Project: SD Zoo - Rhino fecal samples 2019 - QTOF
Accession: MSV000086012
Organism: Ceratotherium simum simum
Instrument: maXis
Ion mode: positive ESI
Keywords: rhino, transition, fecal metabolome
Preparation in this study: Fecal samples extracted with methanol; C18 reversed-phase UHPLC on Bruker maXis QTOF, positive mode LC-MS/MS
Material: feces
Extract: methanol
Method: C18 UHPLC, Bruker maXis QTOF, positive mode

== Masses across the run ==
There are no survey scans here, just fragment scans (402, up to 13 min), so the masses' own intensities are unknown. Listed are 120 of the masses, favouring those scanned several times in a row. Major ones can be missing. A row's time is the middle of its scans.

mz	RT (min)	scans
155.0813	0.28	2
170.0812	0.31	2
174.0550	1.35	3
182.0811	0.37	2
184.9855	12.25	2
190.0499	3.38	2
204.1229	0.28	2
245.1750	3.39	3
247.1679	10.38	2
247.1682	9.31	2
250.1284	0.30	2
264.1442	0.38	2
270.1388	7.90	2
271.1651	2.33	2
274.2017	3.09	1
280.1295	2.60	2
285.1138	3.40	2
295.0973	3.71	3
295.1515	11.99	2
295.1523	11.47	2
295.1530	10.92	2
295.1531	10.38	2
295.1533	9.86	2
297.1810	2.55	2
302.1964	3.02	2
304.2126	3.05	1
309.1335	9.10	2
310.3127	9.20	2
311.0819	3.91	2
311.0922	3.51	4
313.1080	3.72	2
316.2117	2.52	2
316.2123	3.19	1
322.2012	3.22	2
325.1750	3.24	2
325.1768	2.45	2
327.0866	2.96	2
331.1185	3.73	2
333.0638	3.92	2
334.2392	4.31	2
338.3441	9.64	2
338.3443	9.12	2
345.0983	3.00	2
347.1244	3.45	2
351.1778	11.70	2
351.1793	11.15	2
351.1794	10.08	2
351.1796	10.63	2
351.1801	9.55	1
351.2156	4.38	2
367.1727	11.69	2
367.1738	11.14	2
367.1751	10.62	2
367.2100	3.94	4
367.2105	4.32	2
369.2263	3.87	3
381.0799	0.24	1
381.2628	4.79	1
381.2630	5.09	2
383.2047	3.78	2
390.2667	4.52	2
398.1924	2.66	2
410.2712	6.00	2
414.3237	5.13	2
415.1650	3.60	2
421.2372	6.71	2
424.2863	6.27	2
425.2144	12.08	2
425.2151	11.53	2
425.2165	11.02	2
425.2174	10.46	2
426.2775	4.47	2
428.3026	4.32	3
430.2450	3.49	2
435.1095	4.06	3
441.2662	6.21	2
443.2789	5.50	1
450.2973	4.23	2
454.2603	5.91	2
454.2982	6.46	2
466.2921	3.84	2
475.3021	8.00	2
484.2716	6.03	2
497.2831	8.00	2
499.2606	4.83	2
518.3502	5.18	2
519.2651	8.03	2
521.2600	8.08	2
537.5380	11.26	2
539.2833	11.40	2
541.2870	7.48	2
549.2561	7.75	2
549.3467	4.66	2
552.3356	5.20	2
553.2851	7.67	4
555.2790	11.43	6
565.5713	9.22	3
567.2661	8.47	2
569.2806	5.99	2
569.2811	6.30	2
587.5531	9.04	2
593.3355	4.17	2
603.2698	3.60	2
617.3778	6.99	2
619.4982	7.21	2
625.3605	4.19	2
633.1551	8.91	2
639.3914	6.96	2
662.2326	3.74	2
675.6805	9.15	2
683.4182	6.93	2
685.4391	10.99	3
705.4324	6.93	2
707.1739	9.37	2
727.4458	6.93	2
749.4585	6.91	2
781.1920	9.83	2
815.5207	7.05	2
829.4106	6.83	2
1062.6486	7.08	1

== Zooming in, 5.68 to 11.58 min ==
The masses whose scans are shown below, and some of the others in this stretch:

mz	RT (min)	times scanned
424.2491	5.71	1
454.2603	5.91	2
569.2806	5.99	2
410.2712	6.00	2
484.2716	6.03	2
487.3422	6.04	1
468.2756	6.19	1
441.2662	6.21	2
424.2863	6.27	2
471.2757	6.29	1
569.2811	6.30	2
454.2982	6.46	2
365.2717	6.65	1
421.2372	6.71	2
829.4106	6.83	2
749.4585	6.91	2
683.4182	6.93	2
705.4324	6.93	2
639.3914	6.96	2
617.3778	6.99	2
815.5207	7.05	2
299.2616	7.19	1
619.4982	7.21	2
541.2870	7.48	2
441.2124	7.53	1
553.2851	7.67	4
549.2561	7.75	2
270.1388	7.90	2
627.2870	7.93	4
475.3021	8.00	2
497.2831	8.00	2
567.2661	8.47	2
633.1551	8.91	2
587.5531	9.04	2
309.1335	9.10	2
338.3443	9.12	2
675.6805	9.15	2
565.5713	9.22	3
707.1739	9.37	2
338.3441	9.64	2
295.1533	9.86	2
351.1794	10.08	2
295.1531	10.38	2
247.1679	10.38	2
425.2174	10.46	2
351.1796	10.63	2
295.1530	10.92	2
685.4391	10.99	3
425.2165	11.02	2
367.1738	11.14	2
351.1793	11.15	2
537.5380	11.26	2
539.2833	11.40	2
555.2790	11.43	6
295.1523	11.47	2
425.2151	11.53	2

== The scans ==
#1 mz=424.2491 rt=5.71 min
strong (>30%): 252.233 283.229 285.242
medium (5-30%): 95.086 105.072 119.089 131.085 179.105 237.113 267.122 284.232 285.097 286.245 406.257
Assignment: Tentatively the lipid LPE 14:1 (C19H38NO7P, [M+H]+). This scan alone may not settle the call. Confidence 0.63.
Assigned peaks:
m/z 95.086 C7H11+
m/z 131.085 C10H11+
m/z 179.105 C11H15O2+
m/z 252.233 C16H30NO+
m/z 283.229 C17H31O3+
m/z 285.242 C17H33O3+

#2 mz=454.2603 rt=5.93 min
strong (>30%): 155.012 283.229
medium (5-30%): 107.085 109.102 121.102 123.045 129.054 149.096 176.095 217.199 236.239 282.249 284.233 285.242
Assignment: Ion C20H41NO8P+, likely [M+H]+ of C20H40NO8P; structure open. This scan alone may not settle the call. Confidence 0.71.
Assigned peaks:
m/z 107.085 C8H11+
m/z 109.102 C8H13+
m/z 121.102 C9H13+
m/z 123.045 C7H7O2+
m/z 129.054 C6H9O3+
m/z 149.096 C10H13O+
m/z 236.239 C16H30N+
m/z 283.229 C17H31O3+
m/z 285.242 C17H33O3+

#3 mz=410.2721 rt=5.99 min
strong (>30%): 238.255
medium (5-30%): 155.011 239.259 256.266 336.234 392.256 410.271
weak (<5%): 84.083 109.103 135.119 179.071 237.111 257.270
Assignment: Lipid LPE O-14:1 (C19H40NO6P, [M+H]+); chains and positions are not fixed. Confidence 0.92.
Assigned peaks:
m/z 155.011 C3H8O5P+
m/z 238.255 C16H32N+
m/z 256.266 C16H34NO+
m/z 336.234 C16H35NO4P+ (C3H6O2 lost)
m/z 392.256 C19H39NO5P+ (H2O lost)
m/z 410.271 C19H41NO6P+ (precursor)

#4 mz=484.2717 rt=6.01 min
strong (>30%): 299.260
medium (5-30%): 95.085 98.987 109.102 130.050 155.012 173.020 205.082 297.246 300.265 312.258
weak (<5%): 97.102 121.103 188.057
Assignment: The ion is C21H43NO9P+. Confidence 1.00. Likely class: Glycerophospholipids.
Assigned peaks:
m/z 95.085 C7H11+
m/z 97.102 C7H13+
m/z 109.102 C8H13+
m/z 121.103 C9H13+
m/z 130.050 C5H8NO3+
m/z 173.020 C3H10O6P+
m/z 188.057 C7H10NO5+
m/z 297.246 C18H33O3+
m/z 299.260 C18H35O3+

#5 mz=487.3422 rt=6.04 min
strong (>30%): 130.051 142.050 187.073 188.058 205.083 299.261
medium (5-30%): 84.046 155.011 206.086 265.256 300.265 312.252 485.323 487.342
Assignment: Tentative composition C25H47N2O7+. This scan alone may not settle the call. Confidence 0.64.
Assigned peaks:
m/z 84.046 C4H6NO+
m/z 130.051 C5H8NO3+
m/z 142.050 C6H8NO3+
m/z 187.073 C7H11N2O4+
m/z 205.083 C7H13N2O5+
m/z 265.256 C18H33O+
m/z 299.261 C18H35O3+
m/z 312.252 C18H34NO3+
m/z 487.342 C25H47N2O7+ (precursor)

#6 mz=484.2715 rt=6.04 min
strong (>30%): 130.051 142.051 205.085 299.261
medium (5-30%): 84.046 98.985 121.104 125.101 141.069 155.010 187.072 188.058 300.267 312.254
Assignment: Tentatively the lipid LPS 15:0 (C21H42NO9P, [M+H]+). This scan alone may not settle the call. Confidence 0.55.
Assigned peaks:
m/z 84.046 C4H6NO+
m/z 98.985 H4O4P+
m/z 130.051 C5H8NO3+
m/z 142.051 C6H8NO3+
m/z 155.010 C3H8O5P+
m/z 187.072 C5H16O5P+
m/z 188.058 C7H10NO5+
m/z 205.085 C12H13O3+
m/z 299.261 C18H35O3+
m/z 312.254 C18H34NO3+

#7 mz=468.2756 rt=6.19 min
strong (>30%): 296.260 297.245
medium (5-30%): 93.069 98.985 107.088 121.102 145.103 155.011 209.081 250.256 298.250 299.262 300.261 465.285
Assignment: Tentatively the lipid LPS O-15:1 (C21H42NO8P, [M+H]+). Confidence 0.76.
Assigned peaks:
m/z 93.069 C7H9+
m/z 98.985 H4O4P+
m/z 107.088 C8H11+
m/z 121.102 C9H13+
m/z 145.103 C11H13+
m/z 155.011 C3H8O5P+
m/z 209.081 C11H13O4+
m/z 250.256 C17H32N+
m/z 296.260 C18H34NO2+
m/z 297.245 C18H33O3+
m/z 299.262 C18H35O3+

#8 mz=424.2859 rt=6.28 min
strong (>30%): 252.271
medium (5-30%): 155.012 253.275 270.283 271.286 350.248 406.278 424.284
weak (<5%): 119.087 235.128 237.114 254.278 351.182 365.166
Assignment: Ion C20H43NO6P+, likely [M+H]+ of C20H42NO6P; structure open. Confidence 0.87. Likely class: Glycerophospholipids.
Assigned peaks:
m/z 252.271 C17H34N+
m/z 270.283 C17H36NO+
m/z 350.248 C17H37NO4P+ (C3H6O2 lost)
m/z 424.284 C20H43NO6P+ (precursor)

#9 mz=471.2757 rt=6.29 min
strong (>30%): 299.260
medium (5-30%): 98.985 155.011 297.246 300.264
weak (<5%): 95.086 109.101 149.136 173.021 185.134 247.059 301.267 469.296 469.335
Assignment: Tentatively the lipid LPG 15:0 (C21H43O9P, [M+H]+). Confidence 0.61.
Assigned peaks:
m/z 95.086 C7H11+
m/z 98.985 H4O4P+
m/z 155.011 C3H8O5P+
m/z 297.246 C18H33O3+
m/z 299.260 C18H35O3+

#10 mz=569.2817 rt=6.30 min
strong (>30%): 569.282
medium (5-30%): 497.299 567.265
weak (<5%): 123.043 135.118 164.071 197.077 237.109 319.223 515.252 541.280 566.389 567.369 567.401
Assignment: Tentative composition C33H37N4O5+. This scan alone may not settle the call. Confidence 0.59.
Assigned peaks:
m/z 135.118 C10H15+
m/z 164.071 C9H10NO2+
m/z 515.252 C31H35N2O5+ (C2H2N2 lost)
m/z 541.280 C32H37N4O4+ (CO lost)
m/z 569.282 C33H37N4O5+ (precursor)
Possible structures for C33H36N4O5 [M+H]+ (probability):
0.15 C=CC1C2=Cc3[nH]c(c(CCC(=O)O)c3C)C=c3[nH]c(c(C)c3CCC(=O)O)=Cc3[nH]c(c(=CO)c3C)=CC(=C1C)N2
0.06 C=Cc1c2[nH]c(c1C)C=C1NC(Cc3[nH]c(c(CCC(=O)O)c3C)C=c3[nH]c(c(C)c3CCC(=O)O)=C2)C(C)=C1C=O
0.03 CCC1(C)C(=O)c2cc3[nH]c(cc4nc(c5c6[nH]c(cc1n2)c(C)c6C(=O)C5)C(CCC(=O)OC)C4C)c(C)c3CO
0.03 C=Cc1c2[nH]c(c1C)C=c1[nH]c(c(CCC(=O)O)c1C)=Cc1[nH]c(c(C)c1CCC(=O)O)C=c1[nH]c(c(C)c1CO)=C2
0.03 C=CC1=C(C)C2NC1=Cc1[nH]c(c(CCC(=O)O)c1C)C=c1[nH]c(c(C)c1CCC(=O)O)=Cc1[nH]c(c(C=C)c1C)O2
0.70 not listed

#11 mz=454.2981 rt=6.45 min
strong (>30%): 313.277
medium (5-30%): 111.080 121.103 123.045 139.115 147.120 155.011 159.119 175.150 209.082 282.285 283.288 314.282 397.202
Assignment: Tentative composition C28H40NO4+. This scan alone may not settle the call. Confidence 0.69.
Assigned peaks:
m/z 111.080 C7H11O+
m/z 123.045 C7H7O2+
m/z 159.119 C12H15+
m/z 175.150 C13H19+
m/z 209.082 C11H13O4+

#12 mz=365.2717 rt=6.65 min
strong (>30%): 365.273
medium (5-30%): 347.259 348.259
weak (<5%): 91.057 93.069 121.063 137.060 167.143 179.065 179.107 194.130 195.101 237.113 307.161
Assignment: Tentative composition C22H37O4+. This scan alone may not settle the call. Confidence 0.70.
Assigned peaks:
m/z 93.069 C7H9+
m/z 121.063 C8H9O+
m/z 137.060 C8H9O2+
m/z 167.143 C11H19O+
m/z 179.107 C11H15O2+
m/z 195.101 C11H15O3+
m/z 237.113 C13H17O4+
m/z 347.259 C22H35O3+ (H2O lost)
m/z 365.273 C22H37O4+ (precursor)

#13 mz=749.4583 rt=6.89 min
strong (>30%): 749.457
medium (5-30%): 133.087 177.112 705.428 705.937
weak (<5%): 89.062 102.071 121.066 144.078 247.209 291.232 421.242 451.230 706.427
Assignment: Tentative composition C34H69O17+. This scan alone may not settle the call. Confidence 0.73.
Assigned peaks:
m/z 89.062 C4H9O2+
m/z 121.066 C8H9O+
m/z 133.087 C6H13O3+
m/z 177.112 C8H17O4+
m/z 247.209 C17H27O+
m/z 291.232 C19H31O2+
m/z 705.428 C32H65O16+ (C2H4O lost)
m/z 749.457 C34H69O17+ (precursor)

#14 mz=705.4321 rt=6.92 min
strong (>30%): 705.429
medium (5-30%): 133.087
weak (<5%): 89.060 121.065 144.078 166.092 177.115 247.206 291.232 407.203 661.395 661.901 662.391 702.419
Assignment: Tentative composition C32H65O16+. This scan alone may not settle the call.

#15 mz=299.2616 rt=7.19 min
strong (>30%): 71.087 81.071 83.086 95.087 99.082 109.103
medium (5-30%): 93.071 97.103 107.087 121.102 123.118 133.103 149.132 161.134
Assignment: Ion C18H35O3+, likely [M+H]+ of C18H34O3; structure open. Confidence 0.83.
Assigned peaks:
m/z 71.087 C5H11+
m/z 81.071 C6H9+
m/z 83.086 C6H11+
m/z 93.071 C7H9+
m/z 95.087 C7H11+
m/z 97.103 C7H13+
m/z 99.082 C6H11O+
m/z 107.087 C8H11+
m/z 109.103 C8H13+
m/z 121.102 C9H13+
m/z 123.118 C9H15+
m/z 133.103 C10H13+
m/z 149.132 C11H17+
m/z 161.134 C12H17+

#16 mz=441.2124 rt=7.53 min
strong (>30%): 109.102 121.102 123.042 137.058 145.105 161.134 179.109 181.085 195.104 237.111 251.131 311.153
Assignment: Ion C20H34NaO9+, likely [M+Na]+ of C20H34O9; structure open. This scan alone may not settle the call. Confidence 0.72.
Assigned peaks:
m/z 109.102 C8H13+
m/z 121.102 C9H13+
m/z 123.042 C5H8NaO2+
m/z 161.134 C12H17+
m/z 179.109 C11H15O2+
m/z 251.131 C14H19O4+
m/z 311.153 C16H23O6+

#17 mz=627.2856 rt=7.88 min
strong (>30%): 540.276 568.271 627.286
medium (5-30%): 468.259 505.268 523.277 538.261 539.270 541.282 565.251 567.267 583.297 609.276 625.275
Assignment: Tentative composition C35H39N4O7+. This scan alone may not settle the call. Confidence 0.71.
Assigned peaks:
m/z 539.270 C32H35N4O4+ (C3H4O3 lost)
m/z 565.251 C33H33N4O5+ (C2H6O2 lost)
m/z 567.267 C33H35N4O5+ (C2H4O2 lost)
m/z 583.297 C34H39N4O5+ (CO2 lost)
m/z 609.276 C35H37N4O6+ (H2O lost)
m/z 627.286 C35H39N4O7+ (precursor)
Possible structures for C35H38N4O7 [M+H]+ (probability):
0.25 CCC1c2cc3[nH]c4c(c3C)C(=O)C(O)(C(=O)OC)c4c3nc(cc4[nH]c(cc(n2)C1C)c(C(C)=O)c4C)C(C)C3CCC(=O)O
0.75 not listed

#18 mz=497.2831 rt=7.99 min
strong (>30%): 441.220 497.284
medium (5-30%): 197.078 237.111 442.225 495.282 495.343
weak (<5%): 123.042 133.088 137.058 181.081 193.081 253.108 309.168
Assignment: Tentatively Cc1c(C)c(S(=O)(=O)NC(N)=NCCCC(N)C(=O)OC(C)(C)C)c(C)c2c1OC(C)(C)CC2 (C24H40N4O5S, [M+H]+). This scan alone may not settle the call. Confidence 0.52.
Assigned peaks:
m/z 123.042 C2H7N2O4+
m/z 441.220 C20H33N4O5S+ (C4H8 lost)
m/z 497.284 C24H41N4O5S+ (precursor)
Possible structures for C24H40N4O5S [M+H]+ (probability):
0.52 Cc1c(C)c(S(=O)(=O)NC(N)=NCCCC(N)C(=O)OC(C)(C)C)c(C)c2c1OC(C)(C)CC2
0.48 not listed

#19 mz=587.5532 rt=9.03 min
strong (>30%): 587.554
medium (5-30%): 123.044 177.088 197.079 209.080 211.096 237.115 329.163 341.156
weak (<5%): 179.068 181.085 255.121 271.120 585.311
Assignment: Tentative composition C36H72N2NaO2+. This ion alone may not settle the call.

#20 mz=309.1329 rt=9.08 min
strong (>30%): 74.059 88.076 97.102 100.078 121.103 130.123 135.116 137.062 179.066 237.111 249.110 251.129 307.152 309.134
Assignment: Tentative composition C14H22NaO6+. This scan alone may not settle the call. Confidence 0.72.
Assigned peaks:
m/z 97.102 C7H13+
m/z 121.103 C9H13+
m/z 249.110 C12H18NaO4+ (C2H4O2 lost)
m/z 251.129 C14H19O4+
m/z 309.134 C14H22NaO6+ (precursor)

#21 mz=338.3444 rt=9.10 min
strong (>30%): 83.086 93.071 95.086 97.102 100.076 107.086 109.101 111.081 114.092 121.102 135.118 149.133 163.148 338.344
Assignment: Tentatively the lipid FA 22:1 amide (C22H43NO, [M+H]+). Confidence 0.98.
Assigned peaks:
m/z 83.086 C6H11+
m/z 93.071 C7H9+
m/z 95.086 C7H11+
m/z 97.102 C7H13+
m/z 100.076 C5H10NO+
m/z 107.086 C8H11+
m/z 109.101 C8H13+
m/z 111.081 C7H11O+
m/z 114.092 C6H12NO+
m/z 121.102 C9H13+
m/z 135.118 C10H15+
m/z 149.133 C11H17+
m/z 163.148 C12H19+
m/z 338.344 C22H44NO+ (precursor)

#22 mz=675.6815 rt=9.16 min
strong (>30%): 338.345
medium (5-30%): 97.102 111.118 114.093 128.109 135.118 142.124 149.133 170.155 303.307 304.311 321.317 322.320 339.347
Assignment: Elutes with scan 21, and together they fit one molecule, C22H43NO, as [M+H]+ there and [2M+H]+ here. So this ion is probably C44H87N2O2+.
Assigned peaks:
m/z 97.102 C7H13+
m/z 111.118 C8H15+
m/z 114.093 C6H12NO+
m/z 128.109 C7H14NO+
m/z 135.118 C10H15+
m/z 142.124 C8H16NO+
m/z 149.133 C11H17+
m/z 170.155 C10H20NO+
m/z 303.307 C22H39+
m/z 321.317 C22H41O+
m/z 338.345 C22H44NO+

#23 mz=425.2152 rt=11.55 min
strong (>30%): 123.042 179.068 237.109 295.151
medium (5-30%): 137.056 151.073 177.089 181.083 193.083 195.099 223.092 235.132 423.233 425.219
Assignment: Ion C20H34NaO8+, likely [M+Na]+ of C20H34O8; structure open. Confidence 0.90.
Assigned peaks:
m/z 123.042 C5H8NaO2+
m/z 137.056 C6H10NaO2+
m/z 151.073 C7H12NaO2+
m/z 177.089 C9H14NaO2+
m/z 179.068 C8H12NaO3+
m/z 181.083 C8H14NaO3+
m/z 193.083 C9H14NaO3+
m/z 195.099 C9H16NaO3+
m/z 223.092 C10H16NaO4+
m/z 237.109 C11H18NaO4+
m/z 425.219 C20H34NaO8+ (precursor)

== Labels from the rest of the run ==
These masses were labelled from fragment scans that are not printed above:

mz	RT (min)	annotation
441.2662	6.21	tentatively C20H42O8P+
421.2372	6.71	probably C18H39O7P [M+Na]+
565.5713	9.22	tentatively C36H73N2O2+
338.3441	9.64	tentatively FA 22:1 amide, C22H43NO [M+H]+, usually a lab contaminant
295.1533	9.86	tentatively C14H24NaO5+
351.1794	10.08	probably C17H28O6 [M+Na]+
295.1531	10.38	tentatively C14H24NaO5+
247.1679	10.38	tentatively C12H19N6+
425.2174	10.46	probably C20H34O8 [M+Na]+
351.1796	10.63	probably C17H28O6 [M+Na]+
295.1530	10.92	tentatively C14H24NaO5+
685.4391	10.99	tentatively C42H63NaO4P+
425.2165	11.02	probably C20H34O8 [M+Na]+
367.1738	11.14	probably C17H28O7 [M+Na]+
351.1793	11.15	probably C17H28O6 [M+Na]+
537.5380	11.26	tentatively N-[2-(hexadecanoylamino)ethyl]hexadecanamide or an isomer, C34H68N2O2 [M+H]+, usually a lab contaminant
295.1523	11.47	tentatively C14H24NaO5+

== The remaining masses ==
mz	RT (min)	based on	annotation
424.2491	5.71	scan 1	tentatively LPE 14:1, C19H38NO7P [M+H]+
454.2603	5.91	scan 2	probably C20H40NO8P [M+H]+
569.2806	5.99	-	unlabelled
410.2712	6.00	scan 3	LPE O-14:1, C19H40NO6P [M+H]+
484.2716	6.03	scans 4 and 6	tentatively LPS 15:0, C21H42NO9P [M+H]+
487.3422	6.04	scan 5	tentatively C25H47N2O7+
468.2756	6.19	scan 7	tentatively LPS O-15:1, C21H42NO8P [M+H]+
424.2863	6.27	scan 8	probably C20H42NO6P [M+H]+
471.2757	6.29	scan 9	tentatively LPG 15:0, C21H43O9P [M+H]+
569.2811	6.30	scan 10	tentatively C33H37N4O5+
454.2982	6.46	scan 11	tentatively C28H40NO4+
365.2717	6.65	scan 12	tentatively C22H37O4+
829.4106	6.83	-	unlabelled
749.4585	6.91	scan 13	tentatively C34H69O17+
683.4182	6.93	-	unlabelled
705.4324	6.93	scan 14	tentatively C32H65O16+
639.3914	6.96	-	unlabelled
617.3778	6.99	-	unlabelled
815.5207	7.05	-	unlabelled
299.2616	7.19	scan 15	probably C18H34O3 [M+H]+
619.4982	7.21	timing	probably [2M+Na]+ of the molecule that gives 299.2616 (C18H34O3)
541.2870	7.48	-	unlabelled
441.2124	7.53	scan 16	probably C20H34O9 [M+Na]+
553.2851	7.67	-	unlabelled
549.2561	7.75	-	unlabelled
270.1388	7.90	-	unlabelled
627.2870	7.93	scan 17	tentatively C35H39N4O7+
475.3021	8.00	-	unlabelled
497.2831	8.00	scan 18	tentatively Cc1c(C)c(S(=O)(=O)NC(N)=NCCCC(N)C(=O)OC(C)(C)C)c(C)c2c1OC(C)(C)CC2, C24H40N4O5S [M+H]+
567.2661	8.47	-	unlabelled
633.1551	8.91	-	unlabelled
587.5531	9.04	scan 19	tentatively C36H72N2NaO2+
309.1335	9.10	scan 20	tentatively C14H22NaO6+
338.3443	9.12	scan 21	tentatively FA 22:1 amide, C22H43NO [M+H]+, usually a lab contaminant
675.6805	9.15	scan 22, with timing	probably [2M+H]+ of the molecule that gives 338.3443 (tentatively FA 22:1 amide), usually a lab contaminant
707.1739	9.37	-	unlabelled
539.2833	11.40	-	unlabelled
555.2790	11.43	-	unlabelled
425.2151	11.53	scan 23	probably C20H34O8 [M+Na]+

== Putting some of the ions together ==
- At 7.19 min, 2 masses probably come from one molecule, C18H34O3: 299.2616 [M+H]+ and 619.4982 [2M+Na]+.
- At 9.12 min, 2 masses probably come from one molecule, tentatively FA 22:1 amide (C22H43NO), usually a lab contaminant: 338.3443 [M+H]+ and 675.6805 [2M+H]+.